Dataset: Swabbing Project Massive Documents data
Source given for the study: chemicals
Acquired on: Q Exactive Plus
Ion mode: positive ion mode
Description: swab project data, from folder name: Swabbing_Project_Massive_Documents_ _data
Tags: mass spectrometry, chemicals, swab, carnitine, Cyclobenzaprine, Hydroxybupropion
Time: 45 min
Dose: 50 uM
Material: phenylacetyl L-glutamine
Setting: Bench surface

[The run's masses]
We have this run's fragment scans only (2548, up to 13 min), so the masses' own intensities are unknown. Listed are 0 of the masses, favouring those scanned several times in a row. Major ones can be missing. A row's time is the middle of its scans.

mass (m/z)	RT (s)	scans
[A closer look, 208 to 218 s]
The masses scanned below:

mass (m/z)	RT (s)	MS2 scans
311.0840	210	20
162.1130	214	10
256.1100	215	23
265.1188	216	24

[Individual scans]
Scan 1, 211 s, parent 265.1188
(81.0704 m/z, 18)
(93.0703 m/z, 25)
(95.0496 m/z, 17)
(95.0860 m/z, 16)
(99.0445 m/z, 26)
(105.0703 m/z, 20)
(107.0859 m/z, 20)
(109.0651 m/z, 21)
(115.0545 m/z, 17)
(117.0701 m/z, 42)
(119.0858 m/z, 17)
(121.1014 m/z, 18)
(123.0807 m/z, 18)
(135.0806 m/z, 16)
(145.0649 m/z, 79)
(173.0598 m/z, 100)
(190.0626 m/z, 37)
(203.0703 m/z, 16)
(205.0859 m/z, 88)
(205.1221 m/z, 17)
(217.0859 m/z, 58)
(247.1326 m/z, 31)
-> Ion formula probably C13H17N2O4+.
Fragment ions:
  81.0704 = C6H9+
  93.0703 = C7H9+
  95.0496 = C6H7O+
  95.0860 = C7H11+
  99.0445 = C5H7O2+
  105.0703 = C8H9+
  107.0859 = C8H11+
  109.0651 = C7H9O+
  115.0545 = C9H7+
  117.0701 = C9H9+
  119.0858 = C9H11+
  121.1014 = C9H13+
  123.0807 = C8H11O+
  135.0806 = C9H11O+
  145.0649 = C10H9O+
  173.0598 = C11H9O2+
  190.0626 = C11H10O3+•
  203.0703 = C12H11O3+
  205.0859 = C12H13O3+

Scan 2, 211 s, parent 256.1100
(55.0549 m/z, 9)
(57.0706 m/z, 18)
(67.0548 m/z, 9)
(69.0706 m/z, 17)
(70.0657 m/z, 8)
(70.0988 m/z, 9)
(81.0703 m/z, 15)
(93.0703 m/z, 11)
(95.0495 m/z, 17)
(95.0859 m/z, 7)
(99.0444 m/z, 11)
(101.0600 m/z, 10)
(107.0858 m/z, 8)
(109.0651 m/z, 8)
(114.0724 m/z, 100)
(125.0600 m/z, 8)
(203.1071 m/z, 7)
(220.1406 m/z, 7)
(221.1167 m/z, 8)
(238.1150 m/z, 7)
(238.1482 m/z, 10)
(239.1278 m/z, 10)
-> Small ions: 107.0858 C8H11+, 95.0859 C7H11+, 93.0703 C7H9+, 81.0703 C6H9+, 70.0657 C4H8N+, 69.0706 C5H9+, 67.0548 C5H7+, 57.0706 C4H9+, 55.0549 C4H7+.

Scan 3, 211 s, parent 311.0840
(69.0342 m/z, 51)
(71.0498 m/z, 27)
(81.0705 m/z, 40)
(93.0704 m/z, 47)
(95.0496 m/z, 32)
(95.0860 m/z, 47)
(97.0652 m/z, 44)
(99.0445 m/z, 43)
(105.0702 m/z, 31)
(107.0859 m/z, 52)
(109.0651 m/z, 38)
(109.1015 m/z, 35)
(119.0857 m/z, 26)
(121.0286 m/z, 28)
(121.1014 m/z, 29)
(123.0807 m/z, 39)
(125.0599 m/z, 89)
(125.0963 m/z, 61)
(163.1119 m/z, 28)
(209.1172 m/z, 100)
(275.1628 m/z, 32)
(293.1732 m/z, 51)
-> Small ions: 119.0857 C9H11+, 109.1015 C8H13+, 107.0859 C8H11+, 105.0702 C8H9+, 95.0860 C7H11+, 93.0704 C7H9+, 81.0705 C6H9+, 71.0498 C4H7O+, 69.0342 C4H5O+.

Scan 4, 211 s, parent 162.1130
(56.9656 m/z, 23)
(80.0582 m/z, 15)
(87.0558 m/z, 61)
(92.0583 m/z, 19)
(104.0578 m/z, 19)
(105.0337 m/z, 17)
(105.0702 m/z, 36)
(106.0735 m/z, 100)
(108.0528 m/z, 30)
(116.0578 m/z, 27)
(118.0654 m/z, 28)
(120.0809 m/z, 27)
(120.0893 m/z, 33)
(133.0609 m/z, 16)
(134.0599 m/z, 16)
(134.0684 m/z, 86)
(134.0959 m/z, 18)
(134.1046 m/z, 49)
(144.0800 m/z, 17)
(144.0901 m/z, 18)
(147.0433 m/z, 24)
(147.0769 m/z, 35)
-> Ion formula probably C7H16NO3+.

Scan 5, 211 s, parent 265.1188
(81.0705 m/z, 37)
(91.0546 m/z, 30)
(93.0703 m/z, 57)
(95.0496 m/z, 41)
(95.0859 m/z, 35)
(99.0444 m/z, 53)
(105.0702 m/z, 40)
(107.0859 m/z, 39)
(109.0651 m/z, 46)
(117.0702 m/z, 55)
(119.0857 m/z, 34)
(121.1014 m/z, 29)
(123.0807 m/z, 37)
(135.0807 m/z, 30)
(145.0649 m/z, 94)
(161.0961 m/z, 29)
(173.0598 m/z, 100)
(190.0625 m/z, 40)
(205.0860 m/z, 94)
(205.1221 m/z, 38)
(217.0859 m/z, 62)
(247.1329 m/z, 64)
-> Ion formula probably C13H17N2O4+.
Fragment ions:
  81.0705 = C6H9+
  91.0546 = C7H7+
  93.0703 = C7H9+
  95.0496 = C6H7O+
  95.0859 = C7H11+
  99.0444 = C5H7O2+
  105.0702 = C8H9+
  107.0859 = C8H11+
  109.0651 = C7H9O+
  117.0702 = C9H9+
  119.0857 = C9H11+
  121.1014 = C9H13+
  123.0807 = C8H11O+
  135.0807 = C9H11O+
  145.0649 = C10H9O+
  161.0961 = C11H13O+
  173.0598 = C11H9O2+
  190.0625 = C11H10O3+•
  205.0860 = C12H13O3+

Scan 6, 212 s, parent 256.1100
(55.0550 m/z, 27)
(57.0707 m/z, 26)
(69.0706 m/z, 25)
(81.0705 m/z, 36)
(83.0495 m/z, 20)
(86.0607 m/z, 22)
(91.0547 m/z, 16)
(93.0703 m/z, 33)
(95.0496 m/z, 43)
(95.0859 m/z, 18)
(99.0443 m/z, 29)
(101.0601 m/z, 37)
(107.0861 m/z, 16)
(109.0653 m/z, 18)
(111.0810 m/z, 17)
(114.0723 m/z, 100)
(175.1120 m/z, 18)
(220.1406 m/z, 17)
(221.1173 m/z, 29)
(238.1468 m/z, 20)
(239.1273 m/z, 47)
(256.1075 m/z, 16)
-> Ion formula probably C13H19ClNO2+. This spectrum alone may not be enough to confirm it.
Fragment ions:
  55.0550 = C4H7+
  57.0707 = C4H9+
  69.0706 = C5H9+
  81.0705 = C6H9+
  83.0495 = C5H7O+
  86.0607 = C4H8NO+
  91.0547 = C7H7+
  93.0703 = C7H9+
  95.0496 = C6H7O+
  95.0859 = C7H11+
  99.0443 = C5H7O2+
  101.0601 = C5H9O2+
  107.0861 = C8H11+
  109.0653 = C7H9O+
  111.0810 = C7H11O+
  175.1120 = C12H15O+
  256.1075 = C13H19ClNO2+ (precursor)
Ranked candidates for C13H18ClNO2 [M+H]+:
  Radafaxine, CC1NC(C)(C)COC1(O)c1cccc(Cl)c1 (12%)
  hydroxybupropion, CC(NC(C)(C)CO)C(=O)c1cccc(Cl)c1 (3%)
  something else (85%)

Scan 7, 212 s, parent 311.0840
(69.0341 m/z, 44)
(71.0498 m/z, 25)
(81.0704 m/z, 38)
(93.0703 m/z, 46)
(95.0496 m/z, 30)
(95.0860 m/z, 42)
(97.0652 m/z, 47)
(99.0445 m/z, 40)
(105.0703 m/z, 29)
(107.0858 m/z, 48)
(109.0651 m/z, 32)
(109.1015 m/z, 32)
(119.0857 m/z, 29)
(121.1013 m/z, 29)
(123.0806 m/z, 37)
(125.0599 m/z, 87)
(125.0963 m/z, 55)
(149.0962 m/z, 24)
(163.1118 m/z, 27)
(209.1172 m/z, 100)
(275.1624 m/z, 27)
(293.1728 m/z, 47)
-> [M+H]+ of C12H14N4O4S; a weak lead is Sulfadimethoxine, COc1cc(NS(=O)(=O)c2ccc(N)cc2)nc(OC)n1 or something close to it. A better scan would help confirm this.
Fragment ions:
  69.0341 = C4H5O+
  71.0498 = C4H7O+
  81.0704 = C6H9+
  93.0703 = C7H9+
  95.0496 = C6H7O+
  95.0860 = C7H11+
  97.0652 = C6H9O+
  99.0445 = C5H7O2+
  105.0703 = C8H9+
  107.0858 = C8H11+
  109.0651 = C7H9O+
  109.1015 = C8H13+
  119.0857 = C9H11+
  121.1013 = C9H13+
  123.0806 = C8H11O+
  125.0599 = C7H9O2+
  125.0963 = C8H13O+
  149.0962 = C10H13O+
  209.1172 = C10H15N3O2+•
Ranked candidates for C12H14N4O4S [M+H]+:
  Sulfadimethoxine, COc1cc(NS(=O)(=O)c2ccc(N)cc2)nc(OC)n1 (27%)
  Sulfadoxine, COc1ncnc(NS(=O)(=O)c2ccc(N)cc2)c1OC (6%)
  sulphamoprine, COc1cc(OC)nc(NS(=O)(=O)c2ccc(N)cc2)n1 (4%)
  something else (63%)

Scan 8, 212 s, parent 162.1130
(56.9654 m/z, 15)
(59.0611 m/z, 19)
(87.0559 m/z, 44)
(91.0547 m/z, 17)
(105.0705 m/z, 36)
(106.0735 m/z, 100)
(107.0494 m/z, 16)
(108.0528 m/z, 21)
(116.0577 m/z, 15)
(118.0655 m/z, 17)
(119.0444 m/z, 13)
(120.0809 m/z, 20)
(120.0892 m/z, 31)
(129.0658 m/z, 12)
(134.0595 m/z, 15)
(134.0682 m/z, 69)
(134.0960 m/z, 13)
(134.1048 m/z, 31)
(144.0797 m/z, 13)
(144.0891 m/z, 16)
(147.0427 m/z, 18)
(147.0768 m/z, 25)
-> The ion is C7H16NO3+. A better scan would help confirm this.

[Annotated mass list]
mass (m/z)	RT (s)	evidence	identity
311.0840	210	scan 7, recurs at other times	tentatively Sulfadimethoxine or an isomer, C12H14N4O4S [M+H]+, often an added standard (perhaps background, or a peak's tail)
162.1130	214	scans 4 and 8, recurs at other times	tentatively C7H16NO3+ (perhaps background, or a peak's tail)
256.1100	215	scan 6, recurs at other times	tentatively C13H19ClNO2+ (perhaps background, or a peak's tail)
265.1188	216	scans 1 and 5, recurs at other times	tentatively C13H17N2O4+ (perhaps background, or a peak's tail)